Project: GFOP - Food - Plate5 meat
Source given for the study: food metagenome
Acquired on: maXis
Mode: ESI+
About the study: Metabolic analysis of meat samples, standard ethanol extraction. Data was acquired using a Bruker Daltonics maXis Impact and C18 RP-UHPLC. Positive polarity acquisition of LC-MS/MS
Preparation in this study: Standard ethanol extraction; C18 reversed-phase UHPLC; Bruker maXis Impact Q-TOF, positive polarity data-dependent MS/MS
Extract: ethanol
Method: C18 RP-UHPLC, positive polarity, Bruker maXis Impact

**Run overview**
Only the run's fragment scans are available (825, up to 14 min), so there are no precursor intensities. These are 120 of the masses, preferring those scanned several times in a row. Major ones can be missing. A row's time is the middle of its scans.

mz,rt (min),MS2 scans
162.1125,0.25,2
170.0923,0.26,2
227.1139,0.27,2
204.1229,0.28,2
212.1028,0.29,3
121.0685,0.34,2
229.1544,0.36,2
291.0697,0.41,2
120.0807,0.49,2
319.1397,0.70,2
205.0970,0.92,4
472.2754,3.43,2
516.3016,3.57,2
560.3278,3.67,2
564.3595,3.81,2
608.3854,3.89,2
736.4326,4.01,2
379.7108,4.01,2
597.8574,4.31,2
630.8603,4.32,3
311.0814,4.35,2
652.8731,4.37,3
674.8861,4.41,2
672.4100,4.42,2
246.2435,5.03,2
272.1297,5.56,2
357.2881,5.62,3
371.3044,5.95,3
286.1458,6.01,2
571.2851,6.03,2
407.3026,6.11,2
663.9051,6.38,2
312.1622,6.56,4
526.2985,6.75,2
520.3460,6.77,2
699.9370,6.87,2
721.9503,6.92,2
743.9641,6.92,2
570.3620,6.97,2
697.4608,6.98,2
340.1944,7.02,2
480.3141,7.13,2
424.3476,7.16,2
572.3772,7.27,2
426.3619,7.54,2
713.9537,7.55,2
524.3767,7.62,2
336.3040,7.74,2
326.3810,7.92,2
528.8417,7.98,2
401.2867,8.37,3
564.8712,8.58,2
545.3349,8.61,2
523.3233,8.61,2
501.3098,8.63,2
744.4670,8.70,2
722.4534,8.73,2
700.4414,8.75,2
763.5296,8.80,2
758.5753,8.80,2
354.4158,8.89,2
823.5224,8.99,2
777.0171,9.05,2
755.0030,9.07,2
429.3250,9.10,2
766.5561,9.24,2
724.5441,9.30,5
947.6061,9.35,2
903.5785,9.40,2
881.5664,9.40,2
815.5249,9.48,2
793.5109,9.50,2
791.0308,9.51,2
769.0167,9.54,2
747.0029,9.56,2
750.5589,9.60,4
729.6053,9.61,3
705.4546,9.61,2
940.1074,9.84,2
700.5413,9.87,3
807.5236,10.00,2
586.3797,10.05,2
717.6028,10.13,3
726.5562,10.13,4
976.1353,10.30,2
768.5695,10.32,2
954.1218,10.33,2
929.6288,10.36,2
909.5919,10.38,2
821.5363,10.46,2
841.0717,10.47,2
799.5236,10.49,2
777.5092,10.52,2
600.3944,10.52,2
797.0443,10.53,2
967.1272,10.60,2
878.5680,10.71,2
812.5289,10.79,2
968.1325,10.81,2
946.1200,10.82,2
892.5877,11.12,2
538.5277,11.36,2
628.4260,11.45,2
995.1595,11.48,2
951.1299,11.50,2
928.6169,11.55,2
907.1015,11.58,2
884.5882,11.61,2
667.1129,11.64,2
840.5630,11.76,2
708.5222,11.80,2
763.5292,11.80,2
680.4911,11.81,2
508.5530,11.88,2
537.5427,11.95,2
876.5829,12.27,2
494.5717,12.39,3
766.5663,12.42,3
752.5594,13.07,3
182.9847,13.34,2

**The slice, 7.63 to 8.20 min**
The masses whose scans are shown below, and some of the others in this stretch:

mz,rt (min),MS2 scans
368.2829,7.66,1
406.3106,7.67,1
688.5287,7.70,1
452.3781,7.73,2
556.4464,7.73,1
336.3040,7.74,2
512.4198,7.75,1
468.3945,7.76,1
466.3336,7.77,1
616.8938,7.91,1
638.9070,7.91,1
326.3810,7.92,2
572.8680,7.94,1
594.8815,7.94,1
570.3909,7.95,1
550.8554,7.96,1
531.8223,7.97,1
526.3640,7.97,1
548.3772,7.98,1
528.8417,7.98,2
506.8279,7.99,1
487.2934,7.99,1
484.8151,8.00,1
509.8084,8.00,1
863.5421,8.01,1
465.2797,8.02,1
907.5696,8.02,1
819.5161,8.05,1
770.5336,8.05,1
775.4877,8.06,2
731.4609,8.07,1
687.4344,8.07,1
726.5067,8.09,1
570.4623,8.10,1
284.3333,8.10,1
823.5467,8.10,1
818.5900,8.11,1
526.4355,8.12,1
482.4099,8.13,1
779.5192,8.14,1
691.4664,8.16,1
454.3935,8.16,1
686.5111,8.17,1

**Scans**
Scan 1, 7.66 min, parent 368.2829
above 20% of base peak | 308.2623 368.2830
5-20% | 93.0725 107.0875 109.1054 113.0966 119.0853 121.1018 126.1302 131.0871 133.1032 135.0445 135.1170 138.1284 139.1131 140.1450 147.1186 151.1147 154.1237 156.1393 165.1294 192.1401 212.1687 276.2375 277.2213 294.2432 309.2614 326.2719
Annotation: Best ion formula, uncertain: C21H38NO4+. A better scan would help confirm this. Some main peaks are unassigned, so the spectrum may be mixed.

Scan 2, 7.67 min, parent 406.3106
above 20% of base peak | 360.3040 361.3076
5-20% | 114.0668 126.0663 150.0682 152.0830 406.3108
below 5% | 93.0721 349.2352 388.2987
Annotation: C23H40N3O3+; most likely C23H39N3O3 as [M+H]+. No structure assigned. Confidence 0.92.
Peak formulas, by exact mass: 406.3108 C23H40N3O3+ precursor; 388.2987 C23H38N3O2+ loss of H2O; 360.3040 C22H38N3O+ loss of CH2O2; 152.0830 C7H10N3O+; 126.0663 C5H8N3O+; 114.0668 C4H8N3O+

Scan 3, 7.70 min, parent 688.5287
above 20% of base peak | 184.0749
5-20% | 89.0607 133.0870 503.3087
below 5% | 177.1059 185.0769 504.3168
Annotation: ether phosphatidylcholine; PC O-30:2; C38H74NO7P; [M+H]+. Sum composition; the individual chains are not resolved.

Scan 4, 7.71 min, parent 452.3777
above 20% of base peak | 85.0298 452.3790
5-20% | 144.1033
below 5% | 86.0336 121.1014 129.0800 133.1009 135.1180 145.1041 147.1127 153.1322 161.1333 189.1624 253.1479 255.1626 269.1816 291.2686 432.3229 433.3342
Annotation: Formula candidates: C27H50NO4+ 0.19. Low-mass fragments fit 161.1333 C12H17+, 144.1033 C7H14NO2+, 135.1180 C10H15+, 121.1014 C9H13+, 85.0298 C4H5O2+.

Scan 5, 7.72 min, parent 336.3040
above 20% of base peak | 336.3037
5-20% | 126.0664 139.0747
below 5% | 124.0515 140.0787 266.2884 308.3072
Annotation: C20H38N3O+; most likely C20H37N3O as [M+H]+. No structure assigned. Confidence 0.76.
Peak formulas, by exact mass: 336.3037 C20H38N3O+ precursor; 308.3072 C19H38N3+ loss of CO; 126.0664 C5H8N3O+; 124.0515 C5H6N3O+

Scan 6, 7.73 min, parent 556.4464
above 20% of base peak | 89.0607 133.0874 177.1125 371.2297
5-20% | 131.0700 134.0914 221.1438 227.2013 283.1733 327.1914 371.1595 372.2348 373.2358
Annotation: Tentatively Octaethylene glycol monododecyl ether, CCCCCCCCCCCCOCCOCCOCCOCCOCCOCCOCCOCCO or a related isomer (C28H58O9, [M+NH4]+). Confidence 0.51. Likely class: Organooxygen compounds.
Peak formulas, by exact mass: 371.2297 C16H35O9+; 283.1733 C12H27O7+; 227.2013 C14H27O2+; 177.1125 C8H17O4+; 131.0700 C6H11O3+; 89.0607 C4H9O2+

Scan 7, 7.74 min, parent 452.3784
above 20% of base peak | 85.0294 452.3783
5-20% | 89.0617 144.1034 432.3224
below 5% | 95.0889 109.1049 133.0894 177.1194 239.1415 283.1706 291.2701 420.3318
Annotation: Ion formula C27H50NO4+; adduct and structure open. Confidence 0.93. Likely class: Fatty Acyls.
Peak formulas, by exact mass: 452.3783 C27H50NO4+ precursor; 291.2701 C20H35O+; 239.1415 C17H19O+; 144.1034 C7H14NO2+; 85.0294 C4H5O2+

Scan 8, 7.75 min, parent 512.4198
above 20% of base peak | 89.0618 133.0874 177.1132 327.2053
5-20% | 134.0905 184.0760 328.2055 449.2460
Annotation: C26H58NO8+; most likely C26H54O8 as [M+NH4]+. No structure assigned. A better scan would help confirm this. Confidence 0.74.
Peak formulas, by exact mass: 177.1132 C8H17O4+
Candidates for C26H54O8 [M+NH4]+, with the chance of each: 48% Dodecylheptaglycol, CCCCCCCCCCCCOCCOCCOCCOCCOCCOCCOCCO; 52% none of these

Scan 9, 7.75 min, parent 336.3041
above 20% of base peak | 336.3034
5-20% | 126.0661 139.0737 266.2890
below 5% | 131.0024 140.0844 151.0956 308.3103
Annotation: C20H38N3O+; most likely C20H37N3O as [M+H]+. No structure assigned. A better scan would help confirm this. Confidence 0.71.
Peak formulas, by exact mass: 336.3034 C20H38N3O+ precursor; 126.0661 C5H8N3O+

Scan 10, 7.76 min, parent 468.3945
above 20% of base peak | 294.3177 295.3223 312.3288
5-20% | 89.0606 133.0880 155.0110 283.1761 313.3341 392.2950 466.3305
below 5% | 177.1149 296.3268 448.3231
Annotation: Best ion formula, uncertain: C24H54NO7+. Some main peaks are unassigned, so the spectrum may be mixed.

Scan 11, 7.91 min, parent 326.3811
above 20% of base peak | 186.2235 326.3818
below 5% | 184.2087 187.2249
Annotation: Didecyl-dimethylammonium, CCCCCCCCCC[N+](C)(C)CCCCCCCCCC or a close isomer (C22H48N, [M]+). Confidence 0.96. Likely class: Organonitrogen compounds.
Peak formulas, by exact mass: 326.3818 C22H48N+ precursor; 186.2235 C12H28N+

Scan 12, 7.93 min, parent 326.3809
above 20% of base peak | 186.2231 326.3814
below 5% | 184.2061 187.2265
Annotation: Didecyl-dimethylammonium, CCCCCCCCCC[N+](C)(C)CCCCCCCCCC or a close isomer (C22H48N, [M]+). Confidence 0.96. Likely class: Organonitrogen compounds.
Peak formulas, by exact mass: 326.3814 C22H48N+ precursor; 186.2231 C12H28N+; 184.2061 C12H26N+

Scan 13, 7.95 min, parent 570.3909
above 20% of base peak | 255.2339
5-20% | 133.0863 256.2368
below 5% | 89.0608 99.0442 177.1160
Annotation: Formula candidates: C33H52N3O5+ 0.13.

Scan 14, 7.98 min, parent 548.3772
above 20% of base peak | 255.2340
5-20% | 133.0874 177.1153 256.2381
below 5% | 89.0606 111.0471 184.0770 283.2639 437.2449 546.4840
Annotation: Formula candidates: C28H54NO9+ 0.11.

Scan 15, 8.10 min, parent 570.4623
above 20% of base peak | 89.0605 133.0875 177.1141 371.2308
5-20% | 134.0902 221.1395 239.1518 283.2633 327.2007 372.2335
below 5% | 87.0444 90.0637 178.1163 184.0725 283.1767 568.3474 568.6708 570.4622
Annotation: Ion formula C29H64NO9+; adduct and structure open. Confidence 0.97. Likely class: Organooxygen compounds.
Peak formulas, by exact mass: 570.4622 C29H64NO9+ precursor; 371.2308 C16H35O9+; 327.2007 C14H31O8+; 283.2633 C18H35O2+; 221.1395 C10H21O5+; 89.0605 C4H9O2+; 87.0444 C4H7O2+

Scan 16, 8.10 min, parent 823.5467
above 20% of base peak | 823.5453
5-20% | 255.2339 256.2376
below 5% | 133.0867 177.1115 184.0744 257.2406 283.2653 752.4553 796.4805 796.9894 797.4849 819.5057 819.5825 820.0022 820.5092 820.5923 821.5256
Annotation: Likely CCCCCCCCCCCCCC(=O)OCCOCCOCCOCCOCCOCCOCCOCCOCCOCCOCCOCCOCCO or a close isomer (C40H80O15, [M+Na]+). Confidence 0.71. Likely class: Fatty Acyls. Another ion of the same compound would help confirm this.
Peak formulas, by exact mass: 823.5453 C40H80NaO15+ precursor; 283.2653 C18H35O2+; 255.2339 C16H31O2+; 177.1115 C8H17O4+

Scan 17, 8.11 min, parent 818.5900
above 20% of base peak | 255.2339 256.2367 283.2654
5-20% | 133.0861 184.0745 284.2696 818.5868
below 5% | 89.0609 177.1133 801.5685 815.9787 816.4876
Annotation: Comes out with scan 16, and together they fit one molecule, C40H80O15, as [M+Na]+ there and [M+NH4]+ here. Likely CCCCCCCCCCCCCC(=O)OCCOCCOCCOCCOCCOCCOCCOCCOCCOCCOCCOCCOCCO or a close isomer (C40H80O15, [M+NH4]+). Confidence 0.75. Likely class: Fatty Acyls.
Peak formulas, by exact mass: 818.5868 C40H84NO15+ precursor; 283.2654 C18H35O2+; 255.2339 C16H31O2+; 177.1133 C8H17O4+; 89.0609 C4H9O2+

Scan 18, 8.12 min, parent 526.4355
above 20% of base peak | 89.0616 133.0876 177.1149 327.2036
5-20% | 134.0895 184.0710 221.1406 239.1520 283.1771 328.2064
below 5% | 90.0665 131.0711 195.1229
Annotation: Ion formula C27H60NO8+; adduct and structure open. Confidence 0.99. Likely class: Organooxygen compounds.
Peak formulas, by exact mass: 327.2036 C14H31O8+; 283.1771 C12H27O7+; 131.0711 C6H11O3+

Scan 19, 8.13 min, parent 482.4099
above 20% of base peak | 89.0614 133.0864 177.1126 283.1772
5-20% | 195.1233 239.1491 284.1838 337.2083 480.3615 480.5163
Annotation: C25H56NO7+; most likely C25H52O7 as [M+NH4]+. No structure assigned. Confidence 0.98. Likely class: Organooxygen compounds.
Peak formulas, by exact mass: 283.1772 C12H27O7+; 239.1491 C10H23O6+; 195.1233 C8H19O5+
Candidates for C25H52O7 [M+NH4]+, with the chance of each: 50% CCCCCCCCCCCCCOCCOCCOCCOCCOCCOCCO; 50% none of these

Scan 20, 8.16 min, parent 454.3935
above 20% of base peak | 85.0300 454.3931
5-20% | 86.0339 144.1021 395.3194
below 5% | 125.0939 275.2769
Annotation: Tentatively the lipid CAR 20:1 (C27H52NO4, [M]+). Confidence 0.60.
Peak formulas, by exact mass: 454.3931 C27H52NO4+ precursor; 395.3194 C24H43O4+ loss of C3H9N; 144.1021 C7H14NO2+; 85.0300 C4H5O2+

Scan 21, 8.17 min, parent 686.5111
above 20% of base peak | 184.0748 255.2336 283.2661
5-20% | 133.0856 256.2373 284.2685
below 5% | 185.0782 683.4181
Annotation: Lipid: PC O-30:3 (C38H72NO7P, [M+H]+). Only the total of carbons and double bonds is known.
Peak formulas, by exact mass: 283.2661 C18H35O2+; 255.2336 C16H31O2+

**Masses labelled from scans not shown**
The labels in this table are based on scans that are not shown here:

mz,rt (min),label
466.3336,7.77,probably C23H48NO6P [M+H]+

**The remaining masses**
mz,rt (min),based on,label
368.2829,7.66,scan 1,tentatively C21H38NO4+ (the spectrum may be mixed)
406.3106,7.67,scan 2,probably C23H39N3O3 [M+H]+
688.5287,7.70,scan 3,"PC O-30:2, C38H74NO7P [M+H]+"
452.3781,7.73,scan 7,C27H50NO4+
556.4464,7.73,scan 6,"tentatively Octaethylene glycol monododecyl ether or an isomer, C28H58O9 [M+NH4]+, usually a lab contaminant"
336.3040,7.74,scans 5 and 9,probably C20H37N3O [M+H]+
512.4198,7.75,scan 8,probably C26H54O8 [M+NH4]+
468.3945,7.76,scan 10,tentatively C24H54NO7+ (the spectrum may be mixed)
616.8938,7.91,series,"likely an ethoxylated polymer, one of a series 44.026 Da apart in neutral mass"
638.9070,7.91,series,"likely an ethoxylated polymer, one of a series 44.026 Da apart in neutral mass"
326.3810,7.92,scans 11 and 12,"Didecyl-dimethylammonium or an isomer, C22H48N [M]+, usually a lab contaminant"
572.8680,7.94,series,"likely an ethoxylated polymer, one of a series 44.026 Da apart in neutral mass"
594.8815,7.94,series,"likely an ethoxylated polymer, one of a series 44.026 Da apart in neutral mass"
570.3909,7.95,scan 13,no label
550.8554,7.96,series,"likely an ethoxylated polymer, one of a series 44.026 Da apart in neutral mass"
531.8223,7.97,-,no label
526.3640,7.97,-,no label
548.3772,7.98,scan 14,no label
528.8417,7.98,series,"likely an ethoxylated polymer, one of a series 44.026 Da apart in neutral mass"
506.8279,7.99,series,"likely an ethoxylated polymer, one of a series 44.026 Da apart in neutral mass"
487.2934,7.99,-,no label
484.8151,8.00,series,"likely an ethoxylated polymer, one of a series 44.026 Da apart in neutral mass"
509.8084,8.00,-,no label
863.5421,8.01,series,"likely an ethoxylated polymer, one of a series 44.026 Da apart in neutral mass"
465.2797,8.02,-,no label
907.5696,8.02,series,"likely an ethoxylated polymer, one of a series 44.026 Da apart in neutral mass"
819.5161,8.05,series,"likely an ethoxylated polymer, one of a series 44.026 Da apart in neutral mass"
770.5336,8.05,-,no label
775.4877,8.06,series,"likely an ethoxylated polymer, one of a series 44.026 Da apart in neutral mass"
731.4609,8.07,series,"likely an ethoxylated polymer, one of a series 44.026 Da apart in neutral mass"
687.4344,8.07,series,"likely an ethoxylated polymer, one of a series 44.026 Da apart in neutral mass"
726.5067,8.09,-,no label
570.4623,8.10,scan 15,C29H64NO9+
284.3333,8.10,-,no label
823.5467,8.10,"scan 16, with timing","probably [M+Na]+ of the molecule that gives 818.5900 (C40H80O15), usually a lab contaminant"
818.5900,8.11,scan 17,"likely CCCCCCCCCCCCCC(=O)OCCOCCOCCOCCOCCOCCOCCOCCOCCOCCOCCOCCOCCO or an isomer, C40H80O15 [M+NH4]+, usually a lab contaminant"
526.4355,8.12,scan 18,C27H60NO8+
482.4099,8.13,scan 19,probably C25H52O7 [M+NH4]+
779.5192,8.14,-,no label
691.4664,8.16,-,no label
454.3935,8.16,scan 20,"tentatively CAR 20:1, C27H52NO4 [M]+"
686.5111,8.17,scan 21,"PC O-30:3, C38H72NO7P [M+H]+"

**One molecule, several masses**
- At 8.11 min, 2 masses probably come from one molecule, likely CCCCCCCCCCCCCC(=O)OCCOCCOCCOCCOCCOCCOCCOCCOCCOCCOCCOCCOCCO or an isomer (C40H80O15), usually a lab contaminant: 818.5900 [M+NH4]+ and 823.5467 [M+Na]+.